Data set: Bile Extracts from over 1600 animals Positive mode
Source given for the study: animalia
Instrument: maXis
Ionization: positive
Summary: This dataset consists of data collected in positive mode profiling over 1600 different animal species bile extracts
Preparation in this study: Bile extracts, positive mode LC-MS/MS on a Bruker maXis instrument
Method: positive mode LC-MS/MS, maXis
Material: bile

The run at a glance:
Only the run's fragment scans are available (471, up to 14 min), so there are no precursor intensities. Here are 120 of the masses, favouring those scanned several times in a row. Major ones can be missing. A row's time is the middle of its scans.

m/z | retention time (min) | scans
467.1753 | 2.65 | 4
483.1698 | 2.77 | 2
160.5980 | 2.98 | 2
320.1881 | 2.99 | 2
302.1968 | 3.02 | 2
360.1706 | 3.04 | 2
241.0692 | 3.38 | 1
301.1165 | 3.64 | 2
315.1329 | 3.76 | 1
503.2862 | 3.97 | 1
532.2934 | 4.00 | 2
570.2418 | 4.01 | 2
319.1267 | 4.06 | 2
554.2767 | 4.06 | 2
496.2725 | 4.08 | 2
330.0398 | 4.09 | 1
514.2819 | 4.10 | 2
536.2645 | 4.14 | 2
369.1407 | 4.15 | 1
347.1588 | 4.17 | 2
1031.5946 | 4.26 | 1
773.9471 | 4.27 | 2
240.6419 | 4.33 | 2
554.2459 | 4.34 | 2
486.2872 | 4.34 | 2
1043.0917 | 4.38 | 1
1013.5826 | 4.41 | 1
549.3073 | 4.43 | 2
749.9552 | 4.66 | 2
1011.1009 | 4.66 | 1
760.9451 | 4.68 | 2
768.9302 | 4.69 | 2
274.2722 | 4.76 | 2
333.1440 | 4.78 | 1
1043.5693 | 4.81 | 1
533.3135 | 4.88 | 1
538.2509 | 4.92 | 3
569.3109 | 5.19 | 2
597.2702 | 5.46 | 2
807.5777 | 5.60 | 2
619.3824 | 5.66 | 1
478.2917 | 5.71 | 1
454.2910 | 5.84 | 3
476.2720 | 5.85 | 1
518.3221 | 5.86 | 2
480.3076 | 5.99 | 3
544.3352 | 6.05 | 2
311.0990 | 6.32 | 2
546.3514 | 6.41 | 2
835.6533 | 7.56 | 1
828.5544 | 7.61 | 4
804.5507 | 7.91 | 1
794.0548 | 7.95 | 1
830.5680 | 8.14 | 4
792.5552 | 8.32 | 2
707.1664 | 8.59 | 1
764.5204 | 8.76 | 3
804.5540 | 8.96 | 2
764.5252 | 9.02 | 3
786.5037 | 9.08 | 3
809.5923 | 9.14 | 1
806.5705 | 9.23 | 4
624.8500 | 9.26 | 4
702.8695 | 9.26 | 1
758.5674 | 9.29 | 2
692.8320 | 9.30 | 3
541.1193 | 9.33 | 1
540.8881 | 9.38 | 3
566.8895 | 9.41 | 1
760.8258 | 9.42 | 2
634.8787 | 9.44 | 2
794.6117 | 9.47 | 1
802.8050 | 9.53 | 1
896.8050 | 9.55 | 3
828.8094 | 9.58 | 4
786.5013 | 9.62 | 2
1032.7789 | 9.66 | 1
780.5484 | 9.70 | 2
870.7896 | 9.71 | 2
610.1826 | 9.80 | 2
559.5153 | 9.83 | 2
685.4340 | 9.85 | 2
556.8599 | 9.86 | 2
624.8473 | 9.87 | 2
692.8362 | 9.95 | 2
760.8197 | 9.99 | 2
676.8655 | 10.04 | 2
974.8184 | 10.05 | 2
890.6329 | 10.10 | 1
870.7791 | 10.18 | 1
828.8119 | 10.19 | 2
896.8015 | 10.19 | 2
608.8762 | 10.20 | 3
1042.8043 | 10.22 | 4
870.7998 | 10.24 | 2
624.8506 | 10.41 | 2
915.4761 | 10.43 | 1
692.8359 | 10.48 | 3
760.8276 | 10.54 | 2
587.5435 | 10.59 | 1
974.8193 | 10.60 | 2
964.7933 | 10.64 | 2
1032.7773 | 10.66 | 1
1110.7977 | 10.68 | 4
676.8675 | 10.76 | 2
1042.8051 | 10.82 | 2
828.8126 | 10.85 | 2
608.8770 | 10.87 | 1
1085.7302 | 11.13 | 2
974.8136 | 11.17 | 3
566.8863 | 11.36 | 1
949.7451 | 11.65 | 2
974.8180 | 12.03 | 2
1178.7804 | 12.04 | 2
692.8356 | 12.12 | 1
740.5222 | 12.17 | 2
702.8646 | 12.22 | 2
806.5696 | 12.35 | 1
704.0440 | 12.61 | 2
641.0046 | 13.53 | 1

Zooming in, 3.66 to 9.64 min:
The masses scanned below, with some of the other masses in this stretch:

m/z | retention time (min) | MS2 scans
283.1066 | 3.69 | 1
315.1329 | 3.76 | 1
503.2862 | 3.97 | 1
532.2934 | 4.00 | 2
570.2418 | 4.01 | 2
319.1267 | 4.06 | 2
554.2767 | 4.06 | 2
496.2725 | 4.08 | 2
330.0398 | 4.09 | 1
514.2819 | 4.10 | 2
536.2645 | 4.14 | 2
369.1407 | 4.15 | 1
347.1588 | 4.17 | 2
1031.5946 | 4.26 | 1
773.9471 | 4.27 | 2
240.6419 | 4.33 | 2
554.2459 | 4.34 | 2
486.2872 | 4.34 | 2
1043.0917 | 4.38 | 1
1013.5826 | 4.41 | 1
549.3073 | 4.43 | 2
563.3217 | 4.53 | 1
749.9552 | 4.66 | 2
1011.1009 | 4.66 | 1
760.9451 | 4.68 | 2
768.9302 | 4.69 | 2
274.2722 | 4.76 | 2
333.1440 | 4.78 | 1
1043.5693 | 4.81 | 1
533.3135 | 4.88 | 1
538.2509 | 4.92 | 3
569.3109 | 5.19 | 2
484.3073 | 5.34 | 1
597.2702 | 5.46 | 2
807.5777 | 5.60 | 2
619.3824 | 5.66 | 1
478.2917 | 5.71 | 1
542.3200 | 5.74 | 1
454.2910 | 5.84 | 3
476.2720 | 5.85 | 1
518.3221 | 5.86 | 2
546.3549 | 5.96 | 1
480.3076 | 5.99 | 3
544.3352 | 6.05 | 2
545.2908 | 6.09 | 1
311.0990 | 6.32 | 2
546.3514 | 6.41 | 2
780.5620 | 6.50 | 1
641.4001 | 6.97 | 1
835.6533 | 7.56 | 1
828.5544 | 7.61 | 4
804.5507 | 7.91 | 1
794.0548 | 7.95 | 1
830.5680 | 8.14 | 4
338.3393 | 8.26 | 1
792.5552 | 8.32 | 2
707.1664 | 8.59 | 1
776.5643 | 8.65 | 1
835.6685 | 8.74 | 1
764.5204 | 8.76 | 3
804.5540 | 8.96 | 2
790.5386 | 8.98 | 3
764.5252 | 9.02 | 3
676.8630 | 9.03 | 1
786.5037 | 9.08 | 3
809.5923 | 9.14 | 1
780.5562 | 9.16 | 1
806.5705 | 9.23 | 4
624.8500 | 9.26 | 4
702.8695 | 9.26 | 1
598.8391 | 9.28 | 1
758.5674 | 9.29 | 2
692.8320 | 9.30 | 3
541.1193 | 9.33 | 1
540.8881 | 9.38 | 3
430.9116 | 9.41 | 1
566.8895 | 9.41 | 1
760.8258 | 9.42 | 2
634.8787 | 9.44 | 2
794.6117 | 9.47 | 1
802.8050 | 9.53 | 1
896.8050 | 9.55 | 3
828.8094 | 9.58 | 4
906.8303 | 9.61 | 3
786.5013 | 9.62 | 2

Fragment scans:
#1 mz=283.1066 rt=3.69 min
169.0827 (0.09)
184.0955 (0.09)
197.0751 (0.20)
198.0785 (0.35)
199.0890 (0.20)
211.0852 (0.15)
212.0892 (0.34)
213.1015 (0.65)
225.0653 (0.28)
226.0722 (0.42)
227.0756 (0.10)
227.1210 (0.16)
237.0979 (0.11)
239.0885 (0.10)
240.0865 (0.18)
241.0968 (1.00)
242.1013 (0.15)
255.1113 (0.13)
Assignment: Composition C16H15N2O3+; not identified further. (p = 0.94).
Annotated peaks: 211.0852 = C13H11N2O+; 213.1015 = C13H13N2O+; 225.0653 = C13H9N2O2+; 241.0968 = C14H13N2O2+; 255.1113 = C15H15N2O2+

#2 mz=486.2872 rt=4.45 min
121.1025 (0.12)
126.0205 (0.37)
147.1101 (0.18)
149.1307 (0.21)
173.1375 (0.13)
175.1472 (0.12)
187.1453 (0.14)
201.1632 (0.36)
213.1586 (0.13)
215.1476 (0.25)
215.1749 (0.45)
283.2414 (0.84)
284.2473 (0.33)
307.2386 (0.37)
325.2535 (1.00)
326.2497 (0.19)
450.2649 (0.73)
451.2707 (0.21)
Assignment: Likely formula C25H43NO6S ([M+H]+, ion C25H44NO6S+). (p = 0.92). Likely class: Steroids and steroid derivatives.
Possible structures for C25H43NO6S [M+H]+ (probability): CC(CC(=O)NCCS(=O)(=O)O)C1CCC2C3CCC4CC(O)CCC4(C)C3CC(O)C12C (in silico) 14%; CC(CC(=O)NCCS(=O)(=O)O)C1CCC2C1C(C)CC1C2C(O)CC2CC(O)CCC21C 13%; CC(CC(=O)NCCS(=O)(=O)O)C1CCC2C3C(O)CC4CC(O)CCC4(C)C3CCC12C 13%; something else 60%
Annotated peaks: 121.1025 = C9H13+; 126.0205 = C2H8NO3S+; 149.1307 = C11H17+; 173.1375 = C10H21S+; 175.1472 = C13H19+; 201.1632 = C15H21+; 215.1476 = C12H23OS+; 283.2414 = C21H31+; 307.2386 = C23H31+; 450.2649 = C25H40NO4S+

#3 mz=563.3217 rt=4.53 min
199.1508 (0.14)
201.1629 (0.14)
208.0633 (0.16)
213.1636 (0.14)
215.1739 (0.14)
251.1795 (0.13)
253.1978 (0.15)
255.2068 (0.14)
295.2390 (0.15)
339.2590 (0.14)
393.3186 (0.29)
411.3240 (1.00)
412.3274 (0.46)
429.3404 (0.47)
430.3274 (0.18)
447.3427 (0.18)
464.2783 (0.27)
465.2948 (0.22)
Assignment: Composition C28H51O9S+; not identified further. (p = 0.96). Likely class: Steroids and steroid derivatives.
Possible structures for C28H50O9S [M+H]+ (probability): CC(CCC(C)C1C(O)C(O)C2C3CC(O)C4(O)CC(O)CCC4(C)C3CCC12C)C(C)COS(=O)(=O)O 6%; CC(CCC(O)(COS(=O)(=O)O)C(C)C)C1CC(O)C2C3CC(O)C4(O)CC(O)CCC4(C)C3CCC12C 5%; CC(O)(CCCCC(C)(O)C1CCC2C3C(O)CC4CC(O)CCC4(C)C3CC(O)C21C)COS(=O)(=O)O (in silico) 4%; something else 85%
Annotated peaks: 199.1508 = C12H23S+; 201.1629 = C15H21+; 213.1636 = C16H21+; 251.1795 = C19H23+; 253.1978 = C16H29S+; 295.2390 = C22H31+; 411.3240 = C25H47O2S+; 429.3404 = C25H49O3S+

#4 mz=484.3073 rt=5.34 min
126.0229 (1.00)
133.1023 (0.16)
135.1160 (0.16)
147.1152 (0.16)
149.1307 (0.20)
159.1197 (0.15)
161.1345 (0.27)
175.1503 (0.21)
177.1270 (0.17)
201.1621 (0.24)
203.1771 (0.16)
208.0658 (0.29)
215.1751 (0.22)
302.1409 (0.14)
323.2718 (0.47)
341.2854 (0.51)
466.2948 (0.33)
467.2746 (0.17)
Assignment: Composition C26H46NO5S+; not identified further. (p = 1.00). Likely class: Steroids and steroid derivatives.
Annotated peaks: 126.0229 = C2H8NO3S+; 133.1023 = C10H13+; 135.1160 = C10H15+; 147.1152 = C11H15+; 149.1307 = C11H17+; 159.1197 = C9H19S+; 161.1345 = C9H21S+; 175.1503 = C10H23S+; 177.1270 = C12H17O+; 201.1621 = C15H21+; 203.1771 = C15H23+; 208.0658 = C7H14NO4S+; 302.1409 = C14H24NO4S+; 323.2718 = C24H35+; 466.2948 = C26H44NO4S+

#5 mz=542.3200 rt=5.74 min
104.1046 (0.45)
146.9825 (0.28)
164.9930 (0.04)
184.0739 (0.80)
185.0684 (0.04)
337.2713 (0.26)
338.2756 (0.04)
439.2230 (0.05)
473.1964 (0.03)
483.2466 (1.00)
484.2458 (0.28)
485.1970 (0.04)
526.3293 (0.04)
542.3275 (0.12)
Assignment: Likely formula C26H50NO7P ([M+Na]+, ion C26H50NNaO7P+). (p = 0.95). Likely class: Glycerophospholipids.
Annotated peaks: 439.2230 = C21H37NaO6P+; 483.2466 = C23H41NaO7P+; 484.2458 = C22H40NNaO7P+

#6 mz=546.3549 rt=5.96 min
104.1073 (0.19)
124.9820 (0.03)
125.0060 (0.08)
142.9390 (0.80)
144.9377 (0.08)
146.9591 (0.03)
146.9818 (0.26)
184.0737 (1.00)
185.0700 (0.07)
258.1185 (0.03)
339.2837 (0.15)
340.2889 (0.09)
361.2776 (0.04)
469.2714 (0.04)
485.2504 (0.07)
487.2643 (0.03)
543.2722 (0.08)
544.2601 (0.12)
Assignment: Likely formula C28H52NO7P ([M+H]+, ion C28H53NO7P+). (p = 0.76).
Annotated peaks: 104.1073 = C5H14NO+

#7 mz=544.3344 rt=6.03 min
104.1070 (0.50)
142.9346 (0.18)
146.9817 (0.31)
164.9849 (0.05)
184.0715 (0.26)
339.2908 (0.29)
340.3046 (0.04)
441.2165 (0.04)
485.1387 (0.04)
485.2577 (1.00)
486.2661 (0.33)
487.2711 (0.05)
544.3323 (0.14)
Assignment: Likely formula C26H52NO7P ([M+Na]+, ion C26H52NNaO7P+). (p = 0.95). Likely class: Glycerophospholipids.
Annotated peaks: 104.1070 = C5H14NO+; 146.9817 = C2H5NaO4P+; 339.2908 = C21H39O3+; 485.2577 = C23H43NaO7P+; 544.3323 = C26H52NNaO7P+ (precursor)

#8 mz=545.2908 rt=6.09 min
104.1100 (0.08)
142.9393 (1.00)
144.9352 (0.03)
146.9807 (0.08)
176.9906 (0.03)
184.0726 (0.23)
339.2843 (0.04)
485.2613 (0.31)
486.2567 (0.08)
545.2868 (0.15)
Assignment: Tentative composition C23H41N6O9+. The call may need more than this one scan. Some main peaks are unassigned, so the spectrum may be mixed.

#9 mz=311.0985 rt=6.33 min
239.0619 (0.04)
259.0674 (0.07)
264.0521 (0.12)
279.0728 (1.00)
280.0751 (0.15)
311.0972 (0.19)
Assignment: [M+H]+ of C15H13F3N2O2; best candidate, uncertain: COC(=O)c1cccnc1Nc1cccc(C(F)(F)F)c1C. (p = 0.70).
Possible structures for C15H13F3N2O2 [M+H]+ (probability): COC(=O)c1cccnc1Nc1cccc(C(F)(F)F)c1C 70%; something else 30%
Annotated peaks: 239.0619 = C11H9F2N2O2+; 279.0728 = C14H10F3N2O+; 311.0972 = C15H14F3N2O2+ (precursor)

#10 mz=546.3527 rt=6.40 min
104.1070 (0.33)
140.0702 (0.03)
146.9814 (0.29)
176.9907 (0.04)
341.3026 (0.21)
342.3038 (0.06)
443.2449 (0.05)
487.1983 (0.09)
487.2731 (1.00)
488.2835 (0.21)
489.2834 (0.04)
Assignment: A weak lead: LPC 18:0, C26H54NO7P, [M+Na]+. (p = 0.53).
Annotated peaks: 104.1070 = C5H14NO+; 146.9814 = C2H5NaO4P+; 341.3026 = C21H41O3+

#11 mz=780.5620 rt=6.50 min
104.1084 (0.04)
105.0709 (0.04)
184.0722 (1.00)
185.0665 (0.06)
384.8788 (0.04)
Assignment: A weak lead: SM 38:7;O3, C43H75N2O7P, [M+NH4]+. (p = 0.64).
Annotated peaks: 104.1084 = C5H14NO+

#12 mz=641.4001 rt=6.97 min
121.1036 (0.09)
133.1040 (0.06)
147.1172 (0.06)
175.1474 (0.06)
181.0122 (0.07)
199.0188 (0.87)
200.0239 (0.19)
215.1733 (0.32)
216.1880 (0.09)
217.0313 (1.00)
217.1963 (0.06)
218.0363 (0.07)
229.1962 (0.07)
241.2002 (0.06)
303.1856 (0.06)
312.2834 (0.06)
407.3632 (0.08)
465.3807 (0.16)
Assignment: Tentative composition C36H58NaO8+. (p = 0.74).
Annotated peaks: 147.1172 = C11H15+; 217.0313 = C6H10NaO7+; 217.1963 = C16H25+; 229.1962 = C17H25+; 465.3807 = C25H53O7+

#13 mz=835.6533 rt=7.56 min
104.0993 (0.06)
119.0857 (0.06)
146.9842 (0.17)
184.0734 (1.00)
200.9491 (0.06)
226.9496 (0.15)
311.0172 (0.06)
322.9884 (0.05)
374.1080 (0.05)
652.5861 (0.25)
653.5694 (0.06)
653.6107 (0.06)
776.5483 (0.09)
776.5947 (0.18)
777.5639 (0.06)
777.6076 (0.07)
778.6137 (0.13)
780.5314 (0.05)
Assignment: A weak lead: PS O-39:1, C45H88NO9P, [M+NH4]+. (p = 0.52).
Annotated peaks: 119.0857 = C9H11+; 146.9842 = C4H4O4P+; 652.5861 = C40H78NO5+

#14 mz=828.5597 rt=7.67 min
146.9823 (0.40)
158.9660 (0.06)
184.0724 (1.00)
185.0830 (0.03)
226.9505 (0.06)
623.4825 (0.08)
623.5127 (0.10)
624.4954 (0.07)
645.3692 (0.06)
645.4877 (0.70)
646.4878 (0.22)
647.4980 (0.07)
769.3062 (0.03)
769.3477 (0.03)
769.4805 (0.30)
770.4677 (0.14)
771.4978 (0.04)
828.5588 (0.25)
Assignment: Tentative composition C46H80NNaO8P+. (p = 0.89). Likely class: Glycerophospholipids.
Annotated peaks: 769.4805 = C43H71NaO8P+; 770.4677 = C42H70NNaO8P+; 828.5588 = C46H80NNaO8P+ (precursor)

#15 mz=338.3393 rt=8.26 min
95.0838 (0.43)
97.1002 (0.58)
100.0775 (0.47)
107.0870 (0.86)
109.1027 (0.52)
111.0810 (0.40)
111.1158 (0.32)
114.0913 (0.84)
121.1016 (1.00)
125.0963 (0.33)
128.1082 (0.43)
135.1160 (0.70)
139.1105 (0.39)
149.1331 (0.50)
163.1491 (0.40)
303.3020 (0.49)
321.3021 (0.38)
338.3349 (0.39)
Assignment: Likely formula C22H43NO ([M+H]+, ion C22H44NO+). (p = 0.96).
Annotated peaks: 95.0838 = C7H11+; 97.1002 = C7H13+; 107.0870 = C8H11+; 109.1027 = C8H13+; 111.0810 = C7H11O+; 111.1158 = C8H15+; 114.0913 = C6H12NO+; 121.1016 = C9H13+; 125.0963 = C8H13O+; 128.1082 = C7H14NO+; 135.1160 = C10H15+; 139.1105 = C9H15O+; 149.1331 = C11H17+; 163.1491 = C12H19+; 303.3020 = C22H39+

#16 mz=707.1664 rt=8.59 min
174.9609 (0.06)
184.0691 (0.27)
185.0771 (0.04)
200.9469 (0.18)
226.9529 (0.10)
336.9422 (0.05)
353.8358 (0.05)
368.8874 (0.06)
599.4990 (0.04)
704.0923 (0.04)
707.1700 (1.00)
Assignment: Reads as siloxane background ion. This scan alone may not settle the call. (p = 0.93)

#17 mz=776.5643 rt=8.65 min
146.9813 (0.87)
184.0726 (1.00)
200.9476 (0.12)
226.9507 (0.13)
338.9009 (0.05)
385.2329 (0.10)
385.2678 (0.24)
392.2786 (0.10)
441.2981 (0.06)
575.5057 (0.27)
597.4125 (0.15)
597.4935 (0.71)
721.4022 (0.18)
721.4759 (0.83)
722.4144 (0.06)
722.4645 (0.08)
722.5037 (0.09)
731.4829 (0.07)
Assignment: Tentative composition C45H79NO7P+. This scan alone may not settle the call.

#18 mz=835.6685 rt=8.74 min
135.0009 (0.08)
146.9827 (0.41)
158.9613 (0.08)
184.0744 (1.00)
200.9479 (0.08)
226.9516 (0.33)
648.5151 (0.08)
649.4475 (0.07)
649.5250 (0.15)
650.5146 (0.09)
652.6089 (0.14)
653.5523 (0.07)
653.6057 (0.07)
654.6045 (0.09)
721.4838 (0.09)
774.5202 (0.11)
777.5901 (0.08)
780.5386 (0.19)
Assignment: Tentative composition C49H92N2O6P+. (p = 0.76). Likely class: Sphingolipids.
Annotated peaks: 146.9827 = C4H4O4P+; 777.5901 = C45H82N2O6P+

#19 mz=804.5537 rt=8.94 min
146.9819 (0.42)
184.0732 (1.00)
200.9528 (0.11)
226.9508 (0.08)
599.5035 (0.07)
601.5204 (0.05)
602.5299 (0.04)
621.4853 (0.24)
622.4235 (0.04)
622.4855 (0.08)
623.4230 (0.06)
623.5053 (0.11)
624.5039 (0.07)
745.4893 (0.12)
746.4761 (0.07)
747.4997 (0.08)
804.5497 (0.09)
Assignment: Likely the lipid PC 38:7 (C46H78NO8P, [M+H]+). (p = 0.89).
Annotated peaks: 184.0732 = C5H15NO4P+; 599.5035 = C39H67O4+; 601.5204 = C39H69O4+; 746.4761 = C42H69NO8P+; 747.4997 = C43H72O8P+; 804.5497 = C46H79NO8P+ (precursor)

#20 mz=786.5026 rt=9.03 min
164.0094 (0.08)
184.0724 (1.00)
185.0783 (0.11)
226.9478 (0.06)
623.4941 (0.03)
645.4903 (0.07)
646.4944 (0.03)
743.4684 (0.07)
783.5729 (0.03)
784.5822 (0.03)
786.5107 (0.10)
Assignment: Composition C43H74NNaO8P+; not identified further. This scan alone may not settle the call. (p = 0.94).
Annotated peaks: 743.4684 = C41H69NaO8P+; 786.5107 = C43H74NNaO8P+ (precursor)

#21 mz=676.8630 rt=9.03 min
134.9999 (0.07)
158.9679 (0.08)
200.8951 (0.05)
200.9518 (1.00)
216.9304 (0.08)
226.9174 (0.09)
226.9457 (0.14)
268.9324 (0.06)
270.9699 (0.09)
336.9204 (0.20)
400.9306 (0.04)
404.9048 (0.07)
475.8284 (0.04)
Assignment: Reads as inorganic or metal-containing ion. (p = 0.80)

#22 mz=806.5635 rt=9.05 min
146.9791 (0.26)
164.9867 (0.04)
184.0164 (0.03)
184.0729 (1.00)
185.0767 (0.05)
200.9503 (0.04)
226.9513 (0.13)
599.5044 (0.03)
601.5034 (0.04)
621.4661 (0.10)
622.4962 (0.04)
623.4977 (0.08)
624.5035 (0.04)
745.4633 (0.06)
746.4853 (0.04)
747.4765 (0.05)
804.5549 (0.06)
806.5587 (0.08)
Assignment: Likely formula C46H80NO8P ([M+H]+, ion C46H81NO8P+). (p = 0.86). Likely class: Glycerophospholipids.
Annotated peaks: 184.0729 = C5H15NO4P+

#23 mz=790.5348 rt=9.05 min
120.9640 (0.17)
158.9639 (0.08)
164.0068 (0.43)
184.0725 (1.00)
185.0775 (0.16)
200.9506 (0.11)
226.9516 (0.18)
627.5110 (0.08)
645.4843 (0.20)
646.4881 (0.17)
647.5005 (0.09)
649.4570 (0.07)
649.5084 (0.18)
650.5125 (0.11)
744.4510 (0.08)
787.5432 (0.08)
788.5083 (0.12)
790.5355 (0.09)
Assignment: Tentative composition C45H77NO8P+. (p = 0.76). Likely class: Glycerophospholipids.
Annotated peaks: 184.0725 = C5H15NO4P+; 649.4570 = C38H66O6P+; 790.5355 = C45H77NO8P+ (precursor)

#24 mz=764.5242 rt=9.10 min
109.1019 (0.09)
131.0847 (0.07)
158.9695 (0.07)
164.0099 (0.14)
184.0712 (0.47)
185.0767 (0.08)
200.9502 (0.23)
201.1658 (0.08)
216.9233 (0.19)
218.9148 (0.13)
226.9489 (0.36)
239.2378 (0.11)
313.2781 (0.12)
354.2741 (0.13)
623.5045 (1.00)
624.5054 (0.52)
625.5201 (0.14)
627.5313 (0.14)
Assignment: Tentative composition C43H75NO8P+. (p = 0.86). Likely class: Glycerophospholipids. This scan alone may not settle the call.
Annotated peaks: 109.1019 = C8H13+; 131.0847 = C10H11+; 158.9695 = CH4O7P+; 164.0099 = C4H7NO4P+; 184.0712 = C5H15NO4P+; 201.1658 = C15H21+; 239.2378 = C16H31O+; 354.2741 = C17H41NO4P+; 623.5045 = C41H67O4+; 624.5054 = C37H71NO4P+; 625.5201 = C41H69O4+

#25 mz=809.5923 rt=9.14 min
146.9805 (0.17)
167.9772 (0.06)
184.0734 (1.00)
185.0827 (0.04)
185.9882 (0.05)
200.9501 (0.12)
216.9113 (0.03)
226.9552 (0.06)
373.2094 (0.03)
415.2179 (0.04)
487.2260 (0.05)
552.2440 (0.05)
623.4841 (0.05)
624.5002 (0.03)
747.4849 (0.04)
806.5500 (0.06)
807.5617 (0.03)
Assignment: Likely the lipid PC 34:1;O2 (C42H82NO10P, [M+NH4]+). This scan alone may not settle the call. (p = 0.81)

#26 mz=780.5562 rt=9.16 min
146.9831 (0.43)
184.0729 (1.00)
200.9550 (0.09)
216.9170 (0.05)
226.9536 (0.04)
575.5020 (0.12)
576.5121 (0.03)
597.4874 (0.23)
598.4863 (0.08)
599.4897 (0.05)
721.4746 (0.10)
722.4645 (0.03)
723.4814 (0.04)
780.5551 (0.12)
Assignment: Tentative composition C42H80NNaO8P+. (p = 0.62).
Annotated peaks: 200.9550 = C4H3NaO6P+; 721.4746 = C39H71NaO8P+; 780.5551 = C42H80NNaO8P+ (precursor)

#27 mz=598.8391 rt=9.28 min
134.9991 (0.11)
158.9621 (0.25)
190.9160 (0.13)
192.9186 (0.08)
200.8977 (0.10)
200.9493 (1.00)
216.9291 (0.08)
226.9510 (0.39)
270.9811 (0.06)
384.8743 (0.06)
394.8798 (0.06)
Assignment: Reads as inorganic or metal-containing ion. (p = 0.80)

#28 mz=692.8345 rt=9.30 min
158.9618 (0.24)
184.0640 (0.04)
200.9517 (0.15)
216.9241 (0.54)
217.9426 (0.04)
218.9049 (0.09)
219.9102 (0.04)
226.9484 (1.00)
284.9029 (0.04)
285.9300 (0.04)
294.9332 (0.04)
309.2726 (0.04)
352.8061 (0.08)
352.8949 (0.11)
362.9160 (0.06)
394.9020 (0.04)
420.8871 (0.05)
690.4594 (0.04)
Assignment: Reads as inorganic or metal-containing ion. (p = 0.80)

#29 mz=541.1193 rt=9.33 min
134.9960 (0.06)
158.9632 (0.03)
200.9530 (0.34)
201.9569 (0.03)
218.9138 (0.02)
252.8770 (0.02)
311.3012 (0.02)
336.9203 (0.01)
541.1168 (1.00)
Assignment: Reads as siloxane background ion. This scan alone may not settle the call. (p = 0.93)

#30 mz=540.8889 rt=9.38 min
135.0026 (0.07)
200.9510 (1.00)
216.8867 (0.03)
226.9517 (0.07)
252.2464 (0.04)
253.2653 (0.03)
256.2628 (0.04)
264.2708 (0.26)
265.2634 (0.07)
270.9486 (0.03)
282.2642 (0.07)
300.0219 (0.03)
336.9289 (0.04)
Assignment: Reads as inorganic or metal-containing ion. (p = 0.80)

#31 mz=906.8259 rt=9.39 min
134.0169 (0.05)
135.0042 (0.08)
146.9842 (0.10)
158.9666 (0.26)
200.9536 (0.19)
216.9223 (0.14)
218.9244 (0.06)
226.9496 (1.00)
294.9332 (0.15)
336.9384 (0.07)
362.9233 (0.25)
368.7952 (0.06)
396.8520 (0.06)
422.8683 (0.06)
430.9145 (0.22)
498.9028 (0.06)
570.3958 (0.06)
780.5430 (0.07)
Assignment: Reads as salt cluster ion. This scan alone may not settle the call. (p = 0.88)

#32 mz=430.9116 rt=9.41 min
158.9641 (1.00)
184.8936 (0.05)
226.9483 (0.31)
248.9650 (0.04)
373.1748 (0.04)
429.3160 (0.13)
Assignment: Reads as salt cluster ion. (p = 0.80)

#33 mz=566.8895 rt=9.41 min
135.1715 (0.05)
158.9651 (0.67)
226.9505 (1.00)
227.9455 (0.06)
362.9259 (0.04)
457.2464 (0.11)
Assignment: Reads as salt cluster ion. (p = 0.80)

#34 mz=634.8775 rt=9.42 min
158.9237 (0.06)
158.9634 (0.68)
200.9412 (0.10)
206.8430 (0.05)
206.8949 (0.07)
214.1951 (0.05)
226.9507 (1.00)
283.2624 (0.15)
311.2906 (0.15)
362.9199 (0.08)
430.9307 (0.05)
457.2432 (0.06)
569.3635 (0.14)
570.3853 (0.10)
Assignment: Reads as salt cluster ion. (p = 0.80)

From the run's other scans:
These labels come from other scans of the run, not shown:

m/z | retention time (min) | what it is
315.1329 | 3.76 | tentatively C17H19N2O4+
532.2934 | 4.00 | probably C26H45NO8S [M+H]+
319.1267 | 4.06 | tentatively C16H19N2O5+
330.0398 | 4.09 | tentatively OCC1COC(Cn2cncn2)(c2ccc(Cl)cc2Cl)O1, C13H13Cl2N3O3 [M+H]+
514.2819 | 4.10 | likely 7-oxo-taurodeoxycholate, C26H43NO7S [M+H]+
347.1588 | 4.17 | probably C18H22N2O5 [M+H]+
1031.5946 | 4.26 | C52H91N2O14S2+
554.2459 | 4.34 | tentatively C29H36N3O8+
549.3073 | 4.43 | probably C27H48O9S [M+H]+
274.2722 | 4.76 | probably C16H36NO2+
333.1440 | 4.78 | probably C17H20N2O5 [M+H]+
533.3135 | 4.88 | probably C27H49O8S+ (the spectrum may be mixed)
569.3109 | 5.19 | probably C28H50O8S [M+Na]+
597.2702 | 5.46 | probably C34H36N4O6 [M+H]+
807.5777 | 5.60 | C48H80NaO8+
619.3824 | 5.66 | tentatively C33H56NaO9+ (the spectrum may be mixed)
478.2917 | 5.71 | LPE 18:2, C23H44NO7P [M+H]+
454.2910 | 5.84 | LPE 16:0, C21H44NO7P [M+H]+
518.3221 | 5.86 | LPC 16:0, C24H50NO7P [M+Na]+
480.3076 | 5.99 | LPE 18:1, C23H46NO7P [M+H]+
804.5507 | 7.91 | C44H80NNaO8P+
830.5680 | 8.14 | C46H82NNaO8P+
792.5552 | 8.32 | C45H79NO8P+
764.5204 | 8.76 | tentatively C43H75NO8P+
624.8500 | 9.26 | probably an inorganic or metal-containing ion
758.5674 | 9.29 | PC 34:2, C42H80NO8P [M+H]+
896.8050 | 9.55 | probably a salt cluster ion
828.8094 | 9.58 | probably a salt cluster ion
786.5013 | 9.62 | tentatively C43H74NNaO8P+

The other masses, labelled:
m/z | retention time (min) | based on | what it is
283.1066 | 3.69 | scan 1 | C16H15N2O3+
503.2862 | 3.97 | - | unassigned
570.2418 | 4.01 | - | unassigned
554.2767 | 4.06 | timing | probably [M+Na]+ of the molecule that gives 532.2934 (C26H45NO8S)
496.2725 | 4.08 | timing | probably [M+H-H2O]+ of the molecule that gives 514.2819 (likely 7-oxo-taurodeoxycholate)
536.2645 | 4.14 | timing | probably [M+Na]+ of the molecule that gives 514.2819 (likely 7-oxo-taurodeoxycholate)
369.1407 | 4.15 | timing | probably [M+Na]+ of the molecule that gives 347.1588 (C18H22N2O5)
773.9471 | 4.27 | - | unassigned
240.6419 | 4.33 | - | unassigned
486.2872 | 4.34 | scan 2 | probably C25H43NO6S [M+H]+
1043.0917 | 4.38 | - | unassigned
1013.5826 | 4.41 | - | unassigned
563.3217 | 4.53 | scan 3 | C28H51O9S+
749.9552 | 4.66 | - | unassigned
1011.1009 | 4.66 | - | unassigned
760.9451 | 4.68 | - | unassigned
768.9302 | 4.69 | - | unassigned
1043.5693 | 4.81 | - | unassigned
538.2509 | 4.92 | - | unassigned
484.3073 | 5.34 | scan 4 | C26H46NO5S+
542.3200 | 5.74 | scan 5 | probably C26H50NO7P [M+Na]+
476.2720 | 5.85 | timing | probably [M+Na]+ of the molecule that gives 454.2910 (LPE 16:0)
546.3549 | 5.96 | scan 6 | probably C28H52NO7P [M+H]+
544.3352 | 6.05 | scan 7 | probably C26H52NO7P [M+Na]+
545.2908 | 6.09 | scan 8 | tentatively C23H41N6O9+ (the spectrum may be mixed)
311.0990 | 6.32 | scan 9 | tentatively COC(=O)c1cccnc1Nc1cccc(C(F)(F)F)c1C, C15H13F3N2O2 [M+H]+
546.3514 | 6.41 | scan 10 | tentatively LPC 18:0, C26H54NO7P [M+Na]+
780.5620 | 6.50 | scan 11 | tentatively SM 38:7;O3, C43H75N2O7P [M+NH4]+
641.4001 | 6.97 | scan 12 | tentatively C36H58NaO8+
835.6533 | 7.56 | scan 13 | tentatively PS O-39:1, C45H88NO9P [M+NH4]+
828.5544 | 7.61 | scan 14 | tentatively C46H80NNaO8P+
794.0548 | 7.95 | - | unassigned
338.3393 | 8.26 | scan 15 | probably C22H43NO [M+H]+
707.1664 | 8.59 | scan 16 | probably a siloxane background ion
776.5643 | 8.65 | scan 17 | tentatively C45H79NO7P+
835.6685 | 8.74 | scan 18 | tentatively C49H92N2O6P+
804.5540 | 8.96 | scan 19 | likely PC 38:7, C46H78NO8P [M+H]+
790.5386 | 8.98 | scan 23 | tentatively C45H77NO8P+
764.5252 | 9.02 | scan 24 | tentatively C43H75NO8P+
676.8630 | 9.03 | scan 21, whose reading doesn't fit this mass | unassigned
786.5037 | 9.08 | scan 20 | probably C43H74NNaO8P+
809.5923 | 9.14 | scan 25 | likely PC 34:1;O2, C42H82NO10P [M+NH4]+
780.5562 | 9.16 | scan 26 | tentatively C42H80NNaO8P+
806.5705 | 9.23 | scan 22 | probably C46H80NO8P [M+H]+
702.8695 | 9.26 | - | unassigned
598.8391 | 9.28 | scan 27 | probably an inorganic or metal-containing ion
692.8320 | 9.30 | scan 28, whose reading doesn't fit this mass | unassigned
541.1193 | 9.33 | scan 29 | probably a siloxane background ion
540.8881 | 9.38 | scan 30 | probably an inorganic or metal-containing ion
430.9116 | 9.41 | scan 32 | probably a salt cluster ion
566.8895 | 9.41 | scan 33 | probably a salt cluster ion
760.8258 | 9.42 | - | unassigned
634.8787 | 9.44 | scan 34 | probably a salt cluster ion
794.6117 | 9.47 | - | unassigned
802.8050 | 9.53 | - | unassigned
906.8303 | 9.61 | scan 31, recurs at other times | probably a salt cluster ion (perhaps background, or a peak's tail)

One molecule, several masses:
- At 4.00 min, 2 masses probably come from one molecule, C26H45NO8S: 532.2934 [M+H]+ and 554.2767 [M+Na]+.
- At 4.10 min, 3 masses probably come from one molecule, likely 7-oxo-taurodeoxycholate (C26H43NO7S): 514.2819 [M+H]+, 536.2645 [M+Na]+ and 496.2725 [M+H-H2O]+.
- At 4.17 min, 2 masses probably come from one molecule, C18H22N2O5: 347.1588 [M+H]+ and 369.1407 [M+Na]+.
- At 5.84 min, 2 masses probably come from one molecule, LPE 16:0 (C21H44NO7P): 454.2910 [M+H]+ and 476.2720 [M+Na]+.